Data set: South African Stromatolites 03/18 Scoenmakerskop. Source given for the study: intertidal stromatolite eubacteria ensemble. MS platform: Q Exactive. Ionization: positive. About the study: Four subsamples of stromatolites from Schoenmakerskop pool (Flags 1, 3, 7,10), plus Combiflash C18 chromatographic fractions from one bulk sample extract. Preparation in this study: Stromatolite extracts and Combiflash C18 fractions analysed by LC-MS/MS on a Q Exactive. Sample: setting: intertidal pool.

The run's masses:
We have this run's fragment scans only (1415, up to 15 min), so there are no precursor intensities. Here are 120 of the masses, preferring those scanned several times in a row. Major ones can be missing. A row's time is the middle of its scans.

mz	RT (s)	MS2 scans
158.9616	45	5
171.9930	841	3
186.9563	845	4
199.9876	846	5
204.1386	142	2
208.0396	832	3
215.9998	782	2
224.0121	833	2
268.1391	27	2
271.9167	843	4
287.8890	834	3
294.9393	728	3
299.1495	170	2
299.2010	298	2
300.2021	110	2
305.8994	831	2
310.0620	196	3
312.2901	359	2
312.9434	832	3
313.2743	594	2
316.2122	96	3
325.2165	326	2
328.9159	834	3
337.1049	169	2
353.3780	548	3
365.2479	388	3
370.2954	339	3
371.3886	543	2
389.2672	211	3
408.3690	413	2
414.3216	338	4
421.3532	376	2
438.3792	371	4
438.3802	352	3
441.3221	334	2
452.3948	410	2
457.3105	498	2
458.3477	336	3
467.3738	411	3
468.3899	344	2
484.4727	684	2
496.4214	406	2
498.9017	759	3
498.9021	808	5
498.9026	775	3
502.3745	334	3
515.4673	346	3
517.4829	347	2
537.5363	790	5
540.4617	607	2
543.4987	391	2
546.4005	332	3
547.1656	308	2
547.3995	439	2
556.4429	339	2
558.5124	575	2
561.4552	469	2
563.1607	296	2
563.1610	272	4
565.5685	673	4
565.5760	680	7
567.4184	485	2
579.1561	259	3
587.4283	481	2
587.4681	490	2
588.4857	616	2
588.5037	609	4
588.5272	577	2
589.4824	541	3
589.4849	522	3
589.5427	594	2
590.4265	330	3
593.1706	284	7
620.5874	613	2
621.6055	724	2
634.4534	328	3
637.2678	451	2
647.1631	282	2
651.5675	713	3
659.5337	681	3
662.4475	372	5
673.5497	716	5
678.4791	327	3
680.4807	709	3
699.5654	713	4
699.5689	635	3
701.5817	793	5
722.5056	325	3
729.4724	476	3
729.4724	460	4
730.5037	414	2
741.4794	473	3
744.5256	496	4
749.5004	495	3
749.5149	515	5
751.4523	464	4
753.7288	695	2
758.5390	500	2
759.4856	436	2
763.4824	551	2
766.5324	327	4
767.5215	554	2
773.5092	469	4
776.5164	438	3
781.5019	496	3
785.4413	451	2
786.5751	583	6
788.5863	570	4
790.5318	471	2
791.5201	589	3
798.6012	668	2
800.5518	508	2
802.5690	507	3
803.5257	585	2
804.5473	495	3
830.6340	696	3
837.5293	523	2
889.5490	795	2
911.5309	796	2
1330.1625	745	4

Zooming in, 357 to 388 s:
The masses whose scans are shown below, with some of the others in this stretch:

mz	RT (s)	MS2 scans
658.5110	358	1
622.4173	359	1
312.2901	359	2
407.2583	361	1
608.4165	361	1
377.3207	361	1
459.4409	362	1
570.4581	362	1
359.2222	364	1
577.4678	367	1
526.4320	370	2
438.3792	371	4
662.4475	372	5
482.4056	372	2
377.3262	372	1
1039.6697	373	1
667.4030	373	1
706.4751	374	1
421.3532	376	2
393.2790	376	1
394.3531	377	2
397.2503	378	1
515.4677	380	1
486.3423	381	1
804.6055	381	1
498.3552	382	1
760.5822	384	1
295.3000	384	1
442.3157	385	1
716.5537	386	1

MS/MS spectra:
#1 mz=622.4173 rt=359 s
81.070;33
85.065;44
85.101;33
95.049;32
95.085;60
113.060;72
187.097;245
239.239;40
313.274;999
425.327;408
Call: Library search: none. Formula candidates: C31H60NO11+, score 0.68. Top candidate: [M+NH4]+ of C31H56O11. If C31H60NO11+: assigned ions: 425.327 C25H45O5+, 313.274 C19H37O3+, 187.097 C9H15O4+, 113.060 C6H9O2+, 95.085 C7H11+, 85.065 C5H9O+.

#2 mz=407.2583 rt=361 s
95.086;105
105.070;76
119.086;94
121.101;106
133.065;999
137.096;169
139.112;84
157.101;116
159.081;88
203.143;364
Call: Tentative composition C27H35O3+. (p = 0.75).
Peak formulas, by exact mass:
  203.143 C14H19O+
  159.081 C11H11O+
  157.101 C12H13+
  139.112 C9H15O+
  137.096 C9H13O+
  133.065 C9H9O+
  121.101 C9H13+
  119.086 C9H11+
  105.070 C8H9+
  95.086 C7H11+

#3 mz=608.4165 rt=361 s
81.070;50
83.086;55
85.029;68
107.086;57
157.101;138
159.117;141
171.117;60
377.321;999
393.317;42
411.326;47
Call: Ion C34H58NO8+, likely [M+NH4]+ of C34H54O8; structure open. Some main peaks are unassigned, so the spectrum may be mixed.

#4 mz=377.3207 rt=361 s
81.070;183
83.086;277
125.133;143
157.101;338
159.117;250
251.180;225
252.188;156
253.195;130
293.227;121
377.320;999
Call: Composition C28H41+; not identified further. (p = 0.94). Likely class: Steroids and steroid derivatives.
Peak formulas, by exact mass:
  377.320 C28H41+ precursor
  293.227 C22H29+ loss of C6H12
  253.195 C19H25+ loss of C9H16
  252.188 C19H24+•
  251.180 C19H23+ loss of C9H18
  159.117 C12H15+
  157.101 C12H13+
  125.133 C9H17+
  83.086 C6H11+
  81.070 C6H9+
Structure candidates, most likely first:
  CC(C)C(C)C=CC(C)C1CCC2C3=CC=C4C=CCCC4(C)C3=CCC21C as [M+H]+ 0.10
  1alpha-hydroxyvitamin D2, C=C1C(=CC=C2CCCC3(C)C2CCC3C(C)C=CC(C)C(C)C)CC(O)CC1O as [M+H-2H2O]+ 0.03
  something else 0.87

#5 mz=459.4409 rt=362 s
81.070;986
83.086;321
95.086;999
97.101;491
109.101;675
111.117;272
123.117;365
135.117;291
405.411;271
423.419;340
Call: Ion C28H59O4+, likely [M+H]+ of C28H58O4; structure open. (p = 0.98). Likely class: Fatty Acyls.
Peak formulas, by exact mass:
  423.419 C28H55O2+ loss of 2 H2O
  405.411 C28H53O+ loss of 3 H2O
  135.117 C10H15+
  123.117 C9H15+
  111.117 C8H15+
  109.101 C8H13+
  97.101 C7H13+
  95.086 C7H11+
  83.086 C6H11+
  81.070 C6H9+
Structure candidates for C28H58O4 [M+H]+, most likely first:
  octacosane-1,3,25,27-tetrol, CC(O)CC(O)CCCCCCCCCCCCCCCCCCCCCC(O)CCO 0.44
  OCCCC(O)CCCCCCCCCCCCCCCCCCCCCC(O)CCO (in silico) 0.03
  something else 0.53

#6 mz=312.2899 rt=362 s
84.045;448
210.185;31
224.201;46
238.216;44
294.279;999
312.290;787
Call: Ion C19H38NO2+, likely [M+H]+ of C19H37NO2; structure open. (p = 0.81).
Peak formulas, by exact mass:
  312.290 C19H38NO2+ precursor
  294.279 C19H36NO+ loss of H2O
  238.216 C15H28NO+ loss of C4H10O
  224.201 C14H26NO+ loss of C5H12O
  84.045 C4H6NO+

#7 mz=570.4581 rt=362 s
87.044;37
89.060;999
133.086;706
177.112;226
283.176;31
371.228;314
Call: Ion C29H64NO9+, likely [M+NH4]+ of C29H60O9; structure open. (p = 0.96).
Peak formulas, by exact mass:
  371.228 C16H35O9+ loss of C13H29N
  177.112 C8H17O4+
  133.086 C6H13O3+
  89.060 C4H9O2+
Structure candidates for C29H60O9 [M+NH4]+, most likely first:
  CCCCCCCCCCCC(C)OCCOCCOCCOCCOCCOCCOCCOCCO 0.26
  CCCCCCCCCCCCCOCCOCCOCCOCCOCCOCCOCCOCCO 0.14
  CCCCCCCCCCC(CC)OCCOCCOCCOCCOCCOCCOCCOCCO (in silico) 0.04
  CCCCCCC(CCCCCC)OCCOCCOCCOCCOCCOCCOCCOCCO (in silico) 0.03
  something else 0.53

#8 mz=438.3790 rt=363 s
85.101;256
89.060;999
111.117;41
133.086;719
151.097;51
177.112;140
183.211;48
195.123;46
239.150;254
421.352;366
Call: Ion C23H52NO6+, likely [M+NH4]+ of C23H48O6; structure open. (p = 0.99). Likely class: Organooxygen compounds.
Peak formulas, by exact mass:
  421.352 C23H49O6+ loss of NH3
  239.150 C10H23O6+ loss of C13H29N
  195.123 C8H19O5+
  183.211 C13H27+
  151.097 C6H15O4+
  111.117 C8H15+
  85.101 C6H13+

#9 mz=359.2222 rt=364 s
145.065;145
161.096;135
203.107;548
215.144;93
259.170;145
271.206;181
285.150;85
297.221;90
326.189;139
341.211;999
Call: Composition C22H31O4+; not identified further. (p = 1.00).
Peak formulas, by exact mass:
  341.211 C22H29O3+ loss of H2O
  326.189 C21H26O3+•
  297.221 C21H29O+ loss of CH2O3
  285.150 C18H21O3+ loss of C4H10O
  271.206 C19H27O+ loss of C3H4O3
  259.170 C17H23O2+ loss of C5H8O2
  215.144 C15H19O+ loss of C7H12O3
  203.107 C13H15O2+ loss of C9H16O2
  161.096 C11H13O+ loss of C11H18O3
  145.065 C10H9O+

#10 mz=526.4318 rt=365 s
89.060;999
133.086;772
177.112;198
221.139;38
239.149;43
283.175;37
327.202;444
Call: Ion C27H60NO8+, likely [M+NH4]+ of C27H56O8; structure open. (p = 0.99). Likely class: Organooxygen compounds.
Peak formulas, by exact mass:
  327.202 C14H31O8+ loss of C13H29N
  239.149 C10H23O6+
Structure candidates for C27H56O8 [M+NH4]+, most likely first:
  CCCCCCCCCCCCCOCCOCCOCCOCCOCCOCCOCCO 0.19
  CCCCCCCCCCCC(C)OCCOCCOCCOCCOCCOCCOCCO (in silico) 0.10
  something else 0.71

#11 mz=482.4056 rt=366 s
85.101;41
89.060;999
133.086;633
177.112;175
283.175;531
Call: Ion C25H56NO7+, likely [M+NH4]+ of C25H52O7; structure open. (p = 0.89). Likely class: Organooxygen compounds.
Peak formulas, by exact mass:
  283.175 C12H27O7+ loss of C13H29N
  85.101 C6H13+
Structure candidates for C25H52O7 [M+NH4]+, most likely first:
  CCCCCCCCCCCCCOCCOCCOCCOCCOCCOCCO 0.27
  CCCCCCCCCCCC(C)OCCOCCOCCOCCOCCOCCO (in silico) 0.08
  something else 0.65

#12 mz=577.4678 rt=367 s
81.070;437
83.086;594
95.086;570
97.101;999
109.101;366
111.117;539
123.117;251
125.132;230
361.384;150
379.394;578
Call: [M+H]+ of C32H64O8; a weak lead is CC(O)CCCCCCCCCCCCCCCCCCCCCC(O)CCOC1OC(CO)C(O)C(O)C1O or something close to it. (p = 0.66).
Peak formulas, by exact mass:
  379.394 C26H51O+ loss of C6H14O7
  125.132 C9H17+
  123.117 C9H15+
  111.117 C8H15+
  109.101 C8H13+
  97.101 C7H13+
  95.086 C7H11+
  83.086 C6H11+
  81.070 C6H9+

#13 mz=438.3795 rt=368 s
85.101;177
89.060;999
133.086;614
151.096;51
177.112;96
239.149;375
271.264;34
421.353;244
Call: Ion C23H52NO6+, likely [M+NH4]+ of C23H48O6; structure open. (p = 0.99). Likely class: Organooxygen compounds.
Peak formulas, by exact mass:
  421.353 C23H49O6+ loss of NH3
  239.149 C10H23O6+ loss of C13H29N
  151.096 C6H15O4+
  85.101 C6H13+

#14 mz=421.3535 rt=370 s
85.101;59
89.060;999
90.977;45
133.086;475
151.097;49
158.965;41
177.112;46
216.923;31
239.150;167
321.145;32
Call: Comes out with scan 8, and together they fit one molecule, C23H48O6, as [M+NH4]+ there and [M+H]+ here. So this ion is probably C23H49O6+.
Peak formulas, by exact mass:
  239.150 C10H23O6+ loss of C13H26
  151.097 C6H15O4+
  85.101 C6H13+
Structure candidates for C23H48O6 [M+H]+, most likely first:
  2-[2-[2-[2-(2-tridecoxyethoxy)ethoxy]ethoxy]ethoxy]ethanol, CCCCCCCCCCCCCOCCOCCOCCOCCOCCO 0.16
  CCCCCCCCCCCC(C)OCCOCCOCCOCCOCCO (in silico) 0.08
  something else 0.76

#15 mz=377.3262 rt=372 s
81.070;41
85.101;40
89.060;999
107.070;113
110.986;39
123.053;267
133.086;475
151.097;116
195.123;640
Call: Ion C21H45O5+, likely [M+H]+ of C21H44O5; structure open. (p = 0.96). Likely class: Organooxygen compounds.
Peak formulas, by exact mass:
  195.123 C8H19O5+ loss of C13H26
  151.097 C6H15O4+
  107.070 C4H11O3+
  81.070 C6H9+
Structure candidates for C21H44O5 [M+H]+, most likely first:
  2-[2-[2-(2-tridecoxyethoxy)ethoxy]ethoxy]ethanol, CCCCCCCCCCCCCOCCOCCOCCOCCO 0.46
  2-[2-[2-[2-(11-methyldodecoxy)ethoxy]ethoxy]ethoxy]ethanol, CC(C)CCCCCCCCCCOCCOCCOCCOCCO 0.03
  something else 0.51

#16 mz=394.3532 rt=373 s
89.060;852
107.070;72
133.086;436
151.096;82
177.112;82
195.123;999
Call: Ion C21H48NO5+, likely [M+NH4]+ of C21H44O5; structure open. (p = 0.98).
Peak formulas, by exact mass:
  195.123 C8H19O5+ loss of C13H29N
  151.096 C6H15O4+
  107.070 C4H11O3+
Structure candidates for C21H44O5 [M+NH4]+, most likely first:
  2-[2-[2-(2-tridecoxyethoxy)ethoxy]ethoxy]ethanol, CCCCCCCCCCCCCOCCOCCOCCOCCO 0.13
  2-[2-[2-(2-tridecan-7-yloxyethoxy)ethoxy]ethoxy]ethanol, CCCCCCC(CCCCCC)OCCOCCOCCOCCO 0.06
  CCCCCCCCCCCC(C)OCCOCCOCCOCCO (in silico) 0.04
  something else 0.77

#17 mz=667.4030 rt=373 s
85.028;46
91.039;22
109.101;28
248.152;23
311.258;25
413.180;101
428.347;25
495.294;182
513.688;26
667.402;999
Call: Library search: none. No formula scored well. By mass alone: 109.101 C8H13+, 91.039 C3H7O3+, 85.028 C4H5O2+.

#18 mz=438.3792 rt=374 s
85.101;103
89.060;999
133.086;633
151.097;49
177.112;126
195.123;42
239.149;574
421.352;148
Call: Ion C23H52NO6+, likely [M+NH4]+ of C23H48O6; structure open. (p = 0.98). Likely class: Organooxygen compounds.
Peak formulas, by exact mass:
  421.352 C23H49O6+ loss of NH3
  239.149 C10H23O6+ loss of C13H29N
  195.123 C8H19O5+
  151.097 C6H15O4+
  85.101 C6H13+

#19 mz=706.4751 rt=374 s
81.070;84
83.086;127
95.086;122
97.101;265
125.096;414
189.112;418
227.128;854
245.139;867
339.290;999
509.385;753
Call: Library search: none. Formula candidates: C36H68NO12+, score 0.70. Top candidate: [M+NH4]+ of C36H64O12. If C36H68NO12+: assigned ions: 509.385 C30H53O6+, 339.290 C21H39O3+, 245.139 C12H21O5+, 227.128 C12H19O4+, 189.112 C9H17O4+, 125.096 C8H13O+, 97.101 C7H13+, 95.086 C7H11+, 83.086 C6H11+, 81.070 C6H9+.

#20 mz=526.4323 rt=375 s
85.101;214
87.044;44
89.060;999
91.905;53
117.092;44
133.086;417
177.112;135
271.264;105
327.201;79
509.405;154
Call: Ion C27H60NO8+, likely [M+NH4]+ of C27H56O8; structure open. (p = 0.95). Likely class: Organooxygen compounds.
Peak formulas, by exact mass:
  509.405 C27H57O8+ loss of NH3
  327.201 C14H31O8+ loss of C13H29N
  271.264 C17H35O2+
  117.092 C6H13O2+
  87.044 C4H7O2+
  85.101 C6H13+
Structure candidates for C27H56O8 [M+NH4]+, most likely first:
  CCCCCCCCCCCCCOCCOCCOCCOCCOCCOCCOCCO 0.19
  CCCCCCCCCCCC(C)OCCOCCOCCOCCOCCOCCOCCO (in silico) 0.10
  something else 0.71

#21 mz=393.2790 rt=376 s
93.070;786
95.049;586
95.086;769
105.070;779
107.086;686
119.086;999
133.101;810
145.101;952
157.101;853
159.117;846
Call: Ion C27H37O2+, likely [M+H]+ of C27H36O2; structure open. (p = 0.75).
Peak formulas, by exact mass:
  159.117 C12H15+
  157.101 C12H13+
  145.101 C11H13+
  133.101 C10H13+
  119.086 C9H11+
  107.086 C8H11+
  105.070 C8H9+
  95.086 C7H11+
  95.049 C6H7O+
  93.070 C7H9+
Structure candidates for C27H36O2 [M+H]+, most likely first:
  3-hydroxy-10'-apo-alpha-carotenal, CC(C=CC=O)=CC=CC=C(C)C=CC=C(C)C=CC1C(C)=CC(O)CC1(C)C 0.34
  something else 0.66

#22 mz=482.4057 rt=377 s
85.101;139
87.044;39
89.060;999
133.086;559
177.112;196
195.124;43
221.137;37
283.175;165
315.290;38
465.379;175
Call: Ion C25H56NO7+, likely [M+NH4]+ of C25H52O7; structure open. (p = 0.98). Likely class: Organooxygen compounds.
Peak formulas, by exact mass:
  465.379 C25H53O7+ loss of NH3
  283.175 C12H27O7+ loss of C13H29N
  195.124 C8H19O5+
  85.101 C6H13+

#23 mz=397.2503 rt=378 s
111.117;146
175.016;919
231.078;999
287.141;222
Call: Tentative composition C27H34NaO+. This ion alone may not settle the call. (p = 0.69).
Peak formulas, by exact mass:
  287.141 C19H20NaO+ loss of C8H14
  231.078 C15H12NaO+ loss of C12H22
  111.117 C8H15+

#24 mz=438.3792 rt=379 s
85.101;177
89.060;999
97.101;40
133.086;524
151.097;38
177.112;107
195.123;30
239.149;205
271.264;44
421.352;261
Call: Ion C23H52NO6+, likely [M+NH4]+ of C23H48O6; structure open. (p = 0.99). Likely class: Organooxygen compounds.
Peak formulas, by exact mass:
  421.352 C23H49O6+ loss of NH3
  239.149 C10H23O6+ loss of C13H29N
  85.101 C6H13+

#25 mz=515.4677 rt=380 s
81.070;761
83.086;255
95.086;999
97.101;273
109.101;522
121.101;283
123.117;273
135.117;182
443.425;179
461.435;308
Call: Ion C31H63O5+, likely [M+H]+ of C31H62O5; structure open. (p = 0.97).
Peak formulas, by exact mass:
  461.435 C31H57O2+ loss of 3 H2O
  443.425 C31H55O+
  135.117 C10H15+
  123.117 C9H15+
  121.101 C9H13+
  109.101 C8H13+
  97.101 C7H13+
  95.086 C7H11+
  83.086 C6H11+
  81.070 C6H9+
Structure candidates for C31H62O5 [M+H]+, most likely first:
  2-[2,2,3,3-tetrakis(2-hydroxyethyl)cyclohenicosyl]ethanol, OCCC1CCCCCCCCCCCCCCCCCCC(CCO)(CCO)C1(CCO)CCO 0.12
  [2,2,3,3-tetrakis(hydroxymethyl)cyclohexacosyl]methanol, OCC1CCCCCCCCCCCCCCCCCCCCCCCC(CO)(CO)C1(CO)CO 0.06
  something else 0.82

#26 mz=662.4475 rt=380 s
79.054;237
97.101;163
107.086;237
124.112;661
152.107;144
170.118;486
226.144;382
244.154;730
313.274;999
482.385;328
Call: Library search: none. Formula candidates: C34H64NO11+, score 0.77. If C34H64NO11+: assigned product ions: 482.385 C28H52NO5+, 313.274 C19H37O3+, 244.154 C12H22NO4+, 226.144 C12H20NO3+, 170.118 C9H16NO2+, 152.107 C9H14NO+, 107.086 C8H11+, 97.101 C7H13+, 79.054 C6H7+. Losses from the precursor: C6H12O6 to 482.385.

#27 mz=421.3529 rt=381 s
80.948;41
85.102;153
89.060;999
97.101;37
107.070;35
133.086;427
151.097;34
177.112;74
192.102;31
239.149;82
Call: This mass peaks at the same time as that of scan 8, and together they fit one molecule, C23H48O6, as [M+NH4]+ there and [M+H]+ here. That would make the ion C23H49O6+.
Peak formulas, by exact mass:
  239.149 C10H23O6+ loss of C13H26
  85.102 C6H13+
Structure candidates for C23H48O6 [M+H]+, most likely first:
  2-[2-[2-[2-(2-tridecoxyethoxy)ethoxy]ethoxy]ethoxy]ethanol, CCCCCCCCCCCCCOCCOCCOCCOCCOCCO 0.48
  something else 0.52

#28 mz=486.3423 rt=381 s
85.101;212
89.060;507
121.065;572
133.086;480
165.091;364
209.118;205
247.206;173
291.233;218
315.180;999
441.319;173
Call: Ion C26H48NO7+, likely [M+NH4]+ of C26H44O7; structure open. (p = 0.75).
Peak formulas, by exact mass:
  315.180 C16H27O6+ loss of C10H21NO
  247.206 C17H27O+
  209.118 C12H17O3+
  165.091 C10H13O2+
  121.065 C8H9O+
  85.101 C6H13+
Structure candidates for C26H44O7 [M+NH4]+, most likely first:
  CCCCCCCCCc1ccc(OCCOCCOCCOCCOCCC(=O)O)cc1 0.13
  something else 0.87

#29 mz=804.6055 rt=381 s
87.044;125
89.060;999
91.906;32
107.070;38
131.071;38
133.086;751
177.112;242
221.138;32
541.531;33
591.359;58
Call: Tentative composition C40H86NO14+. (p = 0.50). Likely class: Organooxygen compounds.
Peak formulas, by exact mass:
  591.359 C26H55O14+
  177.112 C8H17O4+
  133.086 C6H13O3+
  89.060 C4H9O2+
  87.044 C4H7O2+
Structure candidates for C40H82O14 [M+NH4]+, most likely first:
  CCCCCCCCCCCCCCOCCOCCOCCOCCOCCOCCOCCOCCOCCOCCOCCOCCOCCO 0.42
  something else 0.58

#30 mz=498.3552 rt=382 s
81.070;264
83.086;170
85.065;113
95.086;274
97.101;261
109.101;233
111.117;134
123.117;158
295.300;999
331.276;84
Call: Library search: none. No formula scored well. By mass alone: 123.117 C9H15+, 111.117 C8H15+, 109.101 C8H13+, 97.101 C7H13+, 95.086 C7H11+, 85.065 C5H9O+, 83.086 C6H11+, 81.070 C6H9+.

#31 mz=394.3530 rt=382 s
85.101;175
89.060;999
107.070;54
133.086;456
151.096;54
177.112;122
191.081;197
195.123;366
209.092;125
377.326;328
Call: Ion C21H48NO5+, likely [M+NH4]+ of C21H44O5; structure open. (p = 0.93).
Peak formulas, by exact mass:
  377.326 C21H45O5+ loss of NH3
  195.123 C8H19O5+ loss of C13H29N
  151.096 C6H15O4+
  107.070 C4H11O3+
  85.101 C6H13+
Structure candidates for C21H44O5 [M+NH4]+, most likely first:
  2-[2-[2-(2-tridecoxyethoxy)ethoxy]ethoxy]ethanol, CCCCCCCCCCCCCOCCOCCOCCOCCO 0.13
  2-[2-[2-(2-tridecan-7-yloxyethoxy)ethoxy]ethoxy]ethanol, CCCCCCC(CCCCCC)OCCOCCOCCOCCO 0.06
  CCCCCCCCCCCC(C)OCCOCCOCCOCCO (in silico) 0.04
  something else 0.77

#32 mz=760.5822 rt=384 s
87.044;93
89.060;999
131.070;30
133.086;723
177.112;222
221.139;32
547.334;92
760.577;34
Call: Ion C38H82NO13+, likely [M+NH4]+ of C38H78O13; structure open. (p = 0.80). Likely class: Organooxygen compounds.
Peak formulas, by exact mass:
  760.577 C38H82NO13+ precursor
  547.334 C24H51O13+
  177.112 C8H17O4+
  133.086 C6H13O3+
  89.060 C4H9O2+
  87.044 C4H7O2+
Structure candidates for C38H78O13 [M+NH4]+, most likely first:
  CCCCCCCCCCCCCCOCCOCCOCCOCCOCCOCCOCCOCCOCCOCCOCCOCCO 0.36
  CCCCCCCCCCCCC(C)OCCOCCOCCOCCOCCOCCOCCOCCOCCOCCOCCOCCO (in silico) 0.03
  something else 0.61

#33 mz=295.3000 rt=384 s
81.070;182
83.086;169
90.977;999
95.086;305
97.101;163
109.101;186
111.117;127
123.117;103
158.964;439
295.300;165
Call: Tentative composition C20H39O+. This ion alone may not settle the call. Some main peaks are unassigned, so the spectrum may be mixed.

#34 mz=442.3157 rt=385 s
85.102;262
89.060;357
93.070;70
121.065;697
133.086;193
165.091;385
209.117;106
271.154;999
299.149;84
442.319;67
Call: Ion C24H44NO6+, likely [M+NH4]+ of C24H40O6; structure open. (p = 0.77).
Peak formulas, by exact mass:
  442.319 C24H44NO6+ precursor
  299.149 C15H23O6+ loss of C9H21N
  271.154 C14H23O5+ loss of C10H21NO
  209.117 C12H17O3+
  165.091 C10H13O2+
  121.065 C8H9O+
  93.070 C7H9+
  85.102 C6H13+

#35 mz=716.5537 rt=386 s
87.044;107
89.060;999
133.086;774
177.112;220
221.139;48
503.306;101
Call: Ion C36H78NO12+, likely [M+NH4]+ of C36H74O12; structure open. (p = 0.77). Likely class: Organooxygen compounds.
Peak formulas, by exact mass:
  503.306 C22H47O12+
  221.139 C10H21O5+
  177.112 C8H17O4+
  133.086 C6H13O3+
  89.060 C4H9O2+
  87.044 C4H7O2+
Structure candidates for C36H74O12 [M+NH4]+, most likely first:
  CCCCCCCCCCCCCCOCCOCCOCCOCCOCCOCCOCCOCCOCCOCCOCCO 0.46
  something else 0.54

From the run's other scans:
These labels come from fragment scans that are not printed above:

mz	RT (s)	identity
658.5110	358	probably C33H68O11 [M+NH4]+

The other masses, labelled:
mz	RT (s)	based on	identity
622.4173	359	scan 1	no label
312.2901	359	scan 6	probably C19H37NO2 [M+H]+
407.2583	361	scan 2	tentatively C27H35O3+
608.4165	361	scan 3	probably C34H54O8 [M+NH4]+ (the spectrum may be mixed)
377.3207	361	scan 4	C28H41+
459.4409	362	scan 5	probably C28H58O4 [M+H]+
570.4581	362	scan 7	probably C29H60O9 [M+NH4]+, in a PEG-type series, so probably a contaminant
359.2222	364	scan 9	C22H31O4+
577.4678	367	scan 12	tentatively CC(O)CCCCCCCCCCCCCCCCCCCCCC(O)CCOC1OC(CO)C(O)C(O)C1O or an isomer, C32H64O8 [M+H]+
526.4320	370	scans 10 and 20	probably C27H56O8 [M+NH4]+, in a PEG-type series, so probably a contaminant
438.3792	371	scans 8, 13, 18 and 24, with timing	probably [M+NH4]+ of the molecule that gives 421.3532 (C23H48O6)
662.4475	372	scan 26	no label
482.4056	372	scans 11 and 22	probably C25H52O7 [M+NH4]+, in a PEG-type series, so probably a contaminant
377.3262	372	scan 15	probably C21H44O5 [M+H]+
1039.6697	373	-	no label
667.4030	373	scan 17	no label
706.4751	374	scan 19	no label
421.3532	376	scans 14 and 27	probably C23H48O6 [M+H]+
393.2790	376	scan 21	probably C27H36O2 [M+H]+
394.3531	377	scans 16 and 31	probably C21H44O5 [M+NH4]+, in a PEG-type series, so probably a contaminant
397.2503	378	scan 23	tentatively C27H34NaO+
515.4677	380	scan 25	probably C31H62O5 [M+H]+
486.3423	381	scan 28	probably C26H44O7 [M+NH4]+
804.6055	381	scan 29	tentatively C40H86NO14+
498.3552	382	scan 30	no label
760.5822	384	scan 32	probably C38H78O13 [M+NH4]+
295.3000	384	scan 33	tentatively C20H39O+ (the spectrum may be mixed)
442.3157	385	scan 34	probably C24H40O6 [M+NH4]+
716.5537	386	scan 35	probably C36H74O12 [M+NH4]+

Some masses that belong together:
- At 376 s, 2 masses probably come from one molecule, C23H48O6: 421.3532 [M+H]+ and 438.3792 [M+NH4]+.